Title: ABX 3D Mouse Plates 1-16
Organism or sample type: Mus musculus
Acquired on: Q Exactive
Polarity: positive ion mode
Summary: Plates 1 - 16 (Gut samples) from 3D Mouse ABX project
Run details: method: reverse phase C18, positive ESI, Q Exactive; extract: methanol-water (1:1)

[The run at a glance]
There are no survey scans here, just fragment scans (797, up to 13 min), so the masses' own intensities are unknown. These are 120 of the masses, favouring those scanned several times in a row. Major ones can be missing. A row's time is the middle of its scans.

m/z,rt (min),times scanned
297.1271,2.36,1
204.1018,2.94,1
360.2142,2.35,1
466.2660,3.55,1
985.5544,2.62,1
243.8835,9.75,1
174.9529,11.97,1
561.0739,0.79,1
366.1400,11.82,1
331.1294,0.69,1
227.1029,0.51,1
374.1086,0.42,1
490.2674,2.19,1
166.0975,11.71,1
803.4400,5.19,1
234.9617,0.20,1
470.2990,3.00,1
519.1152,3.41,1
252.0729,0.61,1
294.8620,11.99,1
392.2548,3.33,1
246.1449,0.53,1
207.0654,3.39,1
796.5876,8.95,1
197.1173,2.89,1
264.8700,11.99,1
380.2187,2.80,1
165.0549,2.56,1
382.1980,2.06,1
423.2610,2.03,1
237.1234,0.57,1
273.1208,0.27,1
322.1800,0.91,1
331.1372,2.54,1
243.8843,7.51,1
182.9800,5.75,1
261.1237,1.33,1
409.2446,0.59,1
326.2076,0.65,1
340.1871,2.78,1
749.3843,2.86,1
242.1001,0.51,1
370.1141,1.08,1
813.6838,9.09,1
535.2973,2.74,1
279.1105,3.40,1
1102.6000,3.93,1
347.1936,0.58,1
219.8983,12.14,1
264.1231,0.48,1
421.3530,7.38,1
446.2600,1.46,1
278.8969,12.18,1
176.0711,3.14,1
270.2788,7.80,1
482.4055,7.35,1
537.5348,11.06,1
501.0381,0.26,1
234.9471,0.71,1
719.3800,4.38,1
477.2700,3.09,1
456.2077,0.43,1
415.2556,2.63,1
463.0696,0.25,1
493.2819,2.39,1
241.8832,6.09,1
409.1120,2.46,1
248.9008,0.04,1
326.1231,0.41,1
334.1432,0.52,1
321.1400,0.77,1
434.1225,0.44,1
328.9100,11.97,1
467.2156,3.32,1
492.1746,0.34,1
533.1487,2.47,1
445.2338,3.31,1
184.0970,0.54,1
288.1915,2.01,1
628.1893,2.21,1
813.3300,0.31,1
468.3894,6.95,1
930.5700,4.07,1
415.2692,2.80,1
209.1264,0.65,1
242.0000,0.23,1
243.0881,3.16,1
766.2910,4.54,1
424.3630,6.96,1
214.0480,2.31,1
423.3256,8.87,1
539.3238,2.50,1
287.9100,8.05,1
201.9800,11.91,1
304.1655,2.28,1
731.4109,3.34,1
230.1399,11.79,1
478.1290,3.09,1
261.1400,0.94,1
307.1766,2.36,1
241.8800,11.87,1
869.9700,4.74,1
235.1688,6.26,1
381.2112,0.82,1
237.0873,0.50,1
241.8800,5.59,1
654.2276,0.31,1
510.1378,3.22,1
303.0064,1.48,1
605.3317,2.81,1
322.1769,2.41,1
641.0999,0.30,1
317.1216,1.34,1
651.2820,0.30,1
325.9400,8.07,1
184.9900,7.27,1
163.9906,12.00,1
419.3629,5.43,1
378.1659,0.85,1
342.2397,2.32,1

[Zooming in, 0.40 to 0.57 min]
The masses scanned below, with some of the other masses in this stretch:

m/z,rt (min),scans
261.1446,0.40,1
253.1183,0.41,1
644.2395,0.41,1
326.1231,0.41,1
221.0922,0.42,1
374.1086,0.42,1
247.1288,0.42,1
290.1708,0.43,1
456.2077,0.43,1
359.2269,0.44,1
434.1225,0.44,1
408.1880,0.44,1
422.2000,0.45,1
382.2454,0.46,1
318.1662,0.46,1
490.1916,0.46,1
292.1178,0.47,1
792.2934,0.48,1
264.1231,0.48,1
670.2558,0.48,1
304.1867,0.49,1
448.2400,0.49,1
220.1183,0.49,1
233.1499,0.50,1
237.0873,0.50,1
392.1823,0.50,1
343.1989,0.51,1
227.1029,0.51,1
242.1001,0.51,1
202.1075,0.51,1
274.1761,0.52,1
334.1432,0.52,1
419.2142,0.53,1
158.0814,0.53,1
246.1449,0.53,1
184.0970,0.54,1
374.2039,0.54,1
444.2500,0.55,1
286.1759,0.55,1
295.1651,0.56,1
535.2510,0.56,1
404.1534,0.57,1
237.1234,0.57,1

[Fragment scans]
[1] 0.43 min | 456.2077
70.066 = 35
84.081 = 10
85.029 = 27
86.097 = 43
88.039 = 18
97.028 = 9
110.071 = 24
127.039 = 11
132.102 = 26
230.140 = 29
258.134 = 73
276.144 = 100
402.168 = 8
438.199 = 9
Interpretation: Peaks explained: 276.144 C12H22NO6+, 258.134 C12H20NO5+, 86.097 C5H12N+, 70.066 C4H8N+. Composition C18H34NO12+; not identified further. Confidence 1.00.

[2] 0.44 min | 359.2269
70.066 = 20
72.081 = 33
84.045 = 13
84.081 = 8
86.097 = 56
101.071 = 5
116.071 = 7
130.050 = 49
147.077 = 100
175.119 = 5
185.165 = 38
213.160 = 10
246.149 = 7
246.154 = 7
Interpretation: Assigned product ions: 147.077 C5H11N2O3+, 86.097 C5H12N+. [M+H]+ of C16H30N4O5; a weak lead is Leu-Val-Gln, CC(C)CC(N)C(=O)NC(C(=O)NC(CCC(N)=O)C(=O)O)C(C)C or something close to it. Confidence 0.51. Likely class: Polypeptides.

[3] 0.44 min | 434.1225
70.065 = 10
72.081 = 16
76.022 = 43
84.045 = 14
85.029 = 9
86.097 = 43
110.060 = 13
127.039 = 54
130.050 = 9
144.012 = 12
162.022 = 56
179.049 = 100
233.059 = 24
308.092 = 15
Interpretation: Assigned ions: 308.092 C10H18N3O6S+, 162.022 C5H8NO3S+, 127.039 C6H7O3+, 86.097 C5H12N+, 76.022 C2H6NS+, 72.081 C4H10N+. C16H24N3O9S+; most likely C16H23N3O9S as [M+H]+. No structure assigned. Confidence 0.92. Likely class: Carboxylic acids and derivatives.

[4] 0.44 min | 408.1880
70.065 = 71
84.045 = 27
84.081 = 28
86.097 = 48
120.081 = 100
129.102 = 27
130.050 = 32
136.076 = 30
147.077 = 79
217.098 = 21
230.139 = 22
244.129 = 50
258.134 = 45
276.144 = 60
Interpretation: C18H26N5O6+; most likely C18H25N5O6 as [M+H]+. No structure assigned. Confidence 0.76.
Candidates for C18H25N5O6 [M+H]+, with the chance of each:
0.06 Phe-Asn-Gln, NC(=O)CCC(NC(=O)C(CC(N)=O)NC(=O)C(N)Cc1ccccc1)C(=O)O
0.04 Asn-Phe-Gln, NC(=O)CCC(NC(=O)C(Cc1ccccc1)NC(=O)C(N)CC(N)=O)C(=O)O
0.90 other

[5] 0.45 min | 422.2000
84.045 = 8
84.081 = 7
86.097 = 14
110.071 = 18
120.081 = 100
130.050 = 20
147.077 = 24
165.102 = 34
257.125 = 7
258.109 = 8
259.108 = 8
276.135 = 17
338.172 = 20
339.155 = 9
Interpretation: Best ion formula, uncertain: C17H29N5NaO6+. Another ion of the same compound would help confirm this. Confidence 0.60.

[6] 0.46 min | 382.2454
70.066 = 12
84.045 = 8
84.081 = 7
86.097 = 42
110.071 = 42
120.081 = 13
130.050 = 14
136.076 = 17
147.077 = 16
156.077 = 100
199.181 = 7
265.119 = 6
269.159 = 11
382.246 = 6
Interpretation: Assigned product ions: 156.077 C6H10N3O2+, 147.077 C5H11N2O3+, 136.076 C8H10NO+, 130.050 C5H8NO3+, 110.071 C5H8N3+, 86.097 C5H12N+. [M+H]+ of C18H31N5O4; a weak lead is CCC(C)C(NC(=O)C(N)CC(C)C)C(=O)NC(Cc1cnc[nH]1)C(=O)O or something close to it. Confidence 0.52.

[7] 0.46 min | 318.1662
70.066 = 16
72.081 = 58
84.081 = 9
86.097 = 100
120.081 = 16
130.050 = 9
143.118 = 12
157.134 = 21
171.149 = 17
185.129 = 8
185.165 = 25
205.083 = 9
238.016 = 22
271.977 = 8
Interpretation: Peaks explained: 86.097 C5H12N+, 72.081 C4H10N+. C13H24N3O6+; most likely C13H23N3O6 as [M+H]+. No structure assigned. Confidence 0.95.
Candidates for C13H23N3O6 [M+H]+, with the chance of each:
0.09 Ala-Val-Glu, CC(N)C(=O)NC(C(=O)NC(CCC(=O)O)C(=O)O)C(C)C
0.07 Val-Ala-Glu, CC(NC(=O)C(N)C(C)C)C(=O)NC(CCC(=O)O)C(=O)O
0.03 Gly-Ile-Glu, CCC(C)C(NC(=O)CN)C(=O)NC(CCC(=O)O)C(=O)O
0.81 other

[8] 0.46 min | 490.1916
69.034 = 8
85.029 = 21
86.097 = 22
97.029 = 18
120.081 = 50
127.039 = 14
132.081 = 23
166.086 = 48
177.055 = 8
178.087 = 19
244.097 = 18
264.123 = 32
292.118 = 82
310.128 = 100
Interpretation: Fragment formulas: 310.128 C15H20NO6+, 292.118 C15H18NO5+, 120.081 C8H10N+. Composition C21H32NO12+; not identified further. Confidence 1.00.

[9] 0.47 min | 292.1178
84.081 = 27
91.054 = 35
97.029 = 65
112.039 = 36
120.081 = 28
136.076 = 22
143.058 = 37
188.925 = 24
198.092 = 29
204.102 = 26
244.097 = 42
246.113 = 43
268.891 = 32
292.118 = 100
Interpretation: Assigned product ions: 246.113 C14H16NO3+, 97.029 C5H5O2+. Best ion formula, uncertain: C15H18NO5+. Confidence 0.78.

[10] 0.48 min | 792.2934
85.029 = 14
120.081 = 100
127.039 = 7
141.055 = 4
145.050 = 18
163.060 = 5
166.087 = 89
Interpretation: Small ions: 127.039 C6H7O3+, 120.081 C8H10N+, 85.029 C4H5O2+.

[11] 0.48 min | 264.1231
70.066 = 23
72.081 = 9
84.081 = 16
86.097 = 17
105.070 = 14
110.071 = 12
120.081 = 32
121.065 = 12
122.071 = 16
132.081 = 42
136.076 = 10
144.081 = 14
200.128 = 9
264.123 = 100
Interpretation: Composition C14H18NO4+; not identified further. Confidence 0.96.

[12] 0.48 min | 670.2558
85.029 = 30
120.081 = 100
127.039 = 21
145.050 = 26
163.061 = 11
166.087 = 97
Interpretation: Small ions: 127.039 C6H7O3+, 120.081 C8H10N+, 85.029 C4H5O2+.

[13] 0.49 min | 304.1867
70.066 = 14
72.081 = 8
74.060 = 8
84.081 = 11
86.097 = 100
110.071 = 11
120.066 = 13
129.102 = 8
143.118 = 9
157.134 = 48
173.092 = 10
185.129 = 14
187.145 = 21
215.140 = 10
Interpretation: C13H26N3O5+; most likely C13H25N3O5 as [M+H]+. No structure assigned. Confidence 0.99.
Candidates for C13H25N3O5 [M+H]+, with the chance of each:
0.24 Ile-Ala-Thr, CCC(C)C(N)C(=O)NC(C)C(=O)NC(C(=O)O)C(C)O
0.06 Leu-Ala-Thr, CC(C)CC(N)C(=O)NC(C)C(=O)NC(C(=O)O)C(C)O
0.70 other

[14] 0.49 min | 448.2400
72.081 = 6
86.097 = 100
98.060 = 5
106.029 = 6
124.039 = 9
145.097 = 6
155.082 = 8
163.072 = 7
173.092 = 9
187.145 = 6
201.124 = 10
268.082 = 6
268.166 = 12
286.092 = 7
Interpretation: Best ion formula, uncertain: C18H34N5O8+. Another ion of the same compound would help confirm this. Confidence 0.65.

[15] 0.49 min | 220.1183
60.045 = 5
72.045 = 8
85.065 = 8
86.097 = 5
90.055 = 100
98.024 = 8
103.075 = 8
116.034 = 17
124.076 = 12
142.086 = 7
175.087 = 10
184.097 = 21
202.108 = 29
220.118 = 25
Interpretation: C9H17NO5, seen as [M+H]+. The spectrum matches pantothenic acid, CC(C)(CO)C(O)C(=O)NCCC(=O)O (MSI level 2). Class: Organooxygen compounds.

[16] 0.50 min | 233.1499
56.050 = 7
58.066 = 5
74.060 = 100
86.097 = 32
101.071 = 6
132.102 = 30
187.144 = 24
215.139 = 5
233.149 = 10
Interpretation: C10H21N2O4+; most likely C10H20N2O4 as [M+H]+. No structure assigned. Confidence 0.99. Likely class: Carboxylic acids and derivatives.

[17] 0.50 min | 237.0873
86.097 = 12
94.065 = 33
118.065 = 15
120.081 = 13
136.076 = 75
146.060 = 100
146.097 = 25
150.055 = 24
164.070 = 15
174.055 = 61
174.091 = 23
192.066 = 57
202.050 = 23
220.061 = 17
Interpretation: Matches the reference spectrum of Formylkynurenine. Formula C11H12N2O4, ion [M+H]+, structure NC(CC(=O)c1ccccc1NC=O)C(=O)O.

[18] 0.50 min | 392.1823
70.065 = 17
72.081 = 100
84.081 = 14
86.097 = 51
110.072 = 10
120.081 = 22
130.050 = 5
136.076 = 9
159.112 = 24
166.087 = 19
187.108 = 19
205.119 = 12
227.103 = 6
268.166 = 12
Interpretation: Candidate ion formulas, none certain: C19H26N3O6+ 0.68. If right, neutral C19H25N3O6, [M+H]+. Small ions: 120.081 C8H10N+, 86.097 C5H12N+, 84.081 C5H10N+, 72.081 C4H10N+, 70.065 C4H8N+.

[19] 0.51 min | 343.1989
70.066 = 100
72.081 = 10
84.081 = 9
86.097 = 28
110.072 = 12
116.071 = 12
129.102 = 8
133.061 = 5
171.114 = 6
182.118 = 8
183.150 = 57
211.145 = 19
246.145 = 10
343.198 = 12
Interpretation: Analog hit: Melanostatin | CC(C)CC(NC(=O)C1CCCN1)C(=O)NCC(N)=O | [M+H]+ | delta +58.0055 | +C2H2O2. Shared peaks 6, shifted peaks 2. Formula C15H26N4O5, [M+H]+. The formula is firmer than the structure.

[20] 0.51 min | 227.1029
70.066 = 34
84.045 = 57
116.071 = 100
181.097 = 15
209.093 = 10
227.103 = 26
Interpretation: Assigned product ions: 116.071 C5H10NO2+, 84.045 C4H6NO+. C10H14N2O4, seen as [M+H]+. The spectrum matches PyroGlu-Pro, O=C1CCC(C(=O)N2CCCC2C(=O)O)N1 (MSI level 2).

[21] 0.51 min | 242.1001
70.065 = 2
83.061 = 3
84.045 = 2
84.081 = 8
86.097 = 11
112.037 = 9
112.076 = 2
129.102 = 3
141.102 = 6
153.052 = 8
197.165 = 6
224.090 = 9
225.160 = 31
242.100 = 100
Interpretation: Appears at about the same time as scan 15, and together they fit one molecule, C9H17NO5, as [M+H]+ there and [M+Na]+ here. The ion is then C9H17NNaO5+.

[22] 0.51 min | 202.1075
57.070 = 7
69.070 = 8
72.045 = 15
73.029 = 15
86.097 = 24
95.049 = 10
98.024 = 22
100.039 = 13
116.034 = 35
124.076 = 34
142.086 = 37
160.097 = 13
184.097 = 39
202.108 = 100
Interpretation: Comes out with scan 15, and the two masses fit one molecule, C9H17NO5, as [M+H]+ there and [M+H-H2O]+ here. The ion is then C9H16NO4+.

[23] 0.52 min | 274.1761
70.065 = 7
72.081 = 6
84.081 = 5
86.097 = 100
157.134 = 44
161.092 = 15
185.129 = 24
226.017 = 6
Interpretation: C12H24N3O4+; most likely C12H23N3O4 as [M+H]+. No structure assigned. Confidence 0.98. Likely class: Polypeptides.
Candidates for C12H23N3O4 [M+H]+, with the chance of each:
0.15 Ile-Ala-Ala, CCC(C)C(N)C(=O)NC(C)C(=O)NC(C)C(=O)O
0.11 Leu-Ala-Ala, CC(C)CC(N)C(=O)NC(C)C(=O)NC(C)C(=O)O
0.74 other

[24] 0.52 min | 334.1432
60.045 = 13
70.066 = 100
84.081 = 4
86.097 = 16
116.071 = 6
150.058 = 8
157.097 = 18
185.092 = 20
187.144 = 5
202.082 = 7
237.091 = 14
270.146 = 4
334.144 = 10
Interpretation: C13H24N3O5S+; most likely C13H23N3O5S as [M+H]+. No structure assigned. Confidence 0.98. Likely class: Carboxylic acids and derivatives.
Candidates for C13H23N3O5S [M+H]+, with the chance of each:
0.43 Pro-Ser-Met, CSCCC(NC(=O)C(CO)NC(=O)C1CCCN1)C(=O)O
0.57 other

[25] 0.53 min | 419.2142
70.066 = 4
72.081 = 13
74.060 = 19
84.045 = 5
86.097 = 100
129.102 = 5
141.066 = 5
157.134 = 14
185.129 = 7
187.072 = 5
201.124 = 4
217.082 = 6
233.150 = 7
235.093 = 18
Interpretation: Best ion formula, uncertain: C17H31N4O8+. Confidence 0.78.

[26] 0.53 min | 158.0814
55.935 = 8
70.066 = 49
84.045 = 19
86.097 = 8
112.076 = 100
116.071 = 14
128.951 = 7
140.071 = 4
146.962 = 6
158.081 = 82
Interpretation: [M+H]+ of C7H11NO3, probably N-acetylproline, CC(=O)N1CCCC1C(=O)O. Confidence 0.82. Likely class: Carboxylic acids and derivatives.
Candidates for C7H11NO3 [M+H]+, with the chance of each:
0.82 N-acetylproline, CC(=O)N1CCCC1C(=O)O
0.18 other

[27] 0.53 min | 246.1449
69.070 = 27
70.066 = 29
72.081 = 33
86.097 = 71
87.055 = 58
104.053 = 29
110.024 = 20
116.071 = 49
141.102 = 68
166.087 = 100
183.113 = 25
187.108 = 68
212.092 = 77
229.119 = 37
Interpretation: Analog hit: aspartylleucine | CC(C)CC(NC(=O)C(N)CC(=O)O)C(=O)O | [M+H]+ | delta -0.9840 | +HN -O. 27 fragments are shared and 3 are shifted. Formula C10H19N3O4, [M+H]+. The link is tentative.

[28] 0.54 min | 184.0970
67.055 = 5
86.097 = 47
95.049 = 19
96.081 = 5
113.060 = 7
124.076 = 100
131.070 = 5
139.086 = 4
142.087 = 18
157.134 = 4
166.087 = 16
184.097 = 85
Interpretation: Appears at about the same time as scan 15, and the two masses fit one molecule, C9H17NO5, as [M+H]+ there and [M+H-2H2O]+ here. That would make the ion C9H14NO3+.

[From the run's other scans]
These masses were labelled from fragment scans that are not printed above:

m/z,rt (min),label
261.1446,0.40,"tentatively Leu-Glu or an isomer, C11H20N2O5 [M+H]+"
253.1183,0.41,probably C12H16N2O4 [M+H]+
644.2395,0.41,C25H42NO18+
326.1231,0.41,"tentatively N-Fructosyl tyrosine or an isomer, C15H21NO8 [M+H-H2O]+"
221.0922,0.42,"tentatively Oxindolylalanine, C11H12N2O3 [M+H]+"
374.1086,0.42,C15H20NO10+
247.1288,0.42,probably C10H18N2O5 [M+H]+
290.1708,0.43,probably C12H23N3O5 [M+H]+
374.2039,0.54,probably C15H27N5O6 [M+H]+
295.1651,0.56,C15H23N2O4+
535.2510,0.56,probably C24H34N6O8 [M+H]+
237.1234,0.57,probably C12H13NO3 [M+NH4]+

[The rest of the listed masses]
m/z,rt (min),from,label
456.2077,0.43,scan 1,C18H34NO12+
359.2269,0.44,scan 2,"tentatively Leu-Val-Gln or an isomer, C16H30N4O5 [M+H]+"
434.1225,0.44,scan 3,probably C16H23N3O9S [M+H]+
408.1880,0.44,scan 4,probably C18H25N5O6 [M+H]+
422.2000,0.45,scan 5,tentatively C17H29N5NaO6+
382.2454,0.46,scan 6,"tentatively CCC(C)C(NC(=O)C(N)CC(C)C)C(=O)NC(Cc1cnc[nH]1)C(=O)O or an isomer, C18H31N5O4 [M+H]+"
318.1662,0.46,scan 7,probably C13H23N3O6 [M+H]+
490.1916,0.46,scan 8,C21H32NO12+
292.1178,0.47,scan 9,tentatively C15H18NO5+
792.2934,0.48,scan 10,not assigned
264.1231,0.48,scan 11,C14H18NO4+
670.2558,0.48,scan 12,not assigned
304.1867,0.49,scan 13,probably C13H25N3O5 [M+H]+
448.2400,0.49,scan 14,tentatively C18H34N5O8+
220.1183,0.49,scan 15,"putatively pantothenic acid, C9H17NO5 [M+H]+"
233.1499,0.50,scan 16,probably C10H20N2O4 [M+H]+
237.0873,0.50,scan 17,"putatively Formylkynurenine, C11H12N2O4 [M+H]+"
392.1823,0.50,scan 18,not assigned
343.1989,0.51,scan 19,probably C15H26N4O5 [M+H]+
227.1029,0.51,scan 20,"putatively PyroGlu-Pro, C10H14N2O4 [M+H]+"
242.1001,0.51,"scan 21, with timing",probably [M+Na]+ of the molecule that gives 220.1183 (putatively pantothenic acid)
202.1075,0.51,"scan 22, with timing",probably [M+H-H2O]+ of the molecule that gives 220.1183 (putatively pantothenic acid)
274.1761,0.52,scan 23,probably C12H23N3O4 [M+H]+
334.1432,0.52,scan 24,probably C13H23N3O5S [M+H]+
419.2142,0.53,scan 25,tentatively C17H31N4O8+
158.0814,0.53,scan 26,"likely N-acetylproline, C7H11NO3 [M+H]+"
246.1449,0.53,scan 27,probably C10H19N3O4 [M+H]+
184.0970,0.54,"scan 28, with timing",probably [M+H-2H2O]+ of the molecule that gives 220.1183 (putatively pantothenic acid)
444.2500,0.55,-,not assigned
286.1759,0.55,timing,probably [M+H-H2O]+ of the molecule that gives 304.1867 (C13H25N3O5)
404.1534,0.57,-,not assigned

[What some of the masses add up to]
- At 0.49 min, 2 masses probably come from one molecule, C13H25N3O5: 304.1867 [M+H]+ and 286.1759 [M+H-H2O]+.
- At 0.49 min, 4 masses probably come from one molecule, putatively pantothenic acid (C9H17NO5): 220.1183 [M+H]+, 242.1001 [M+Na]+, 202.1075 [M+H-H2O]+ and 184.0970 [M+H-2H2O]+.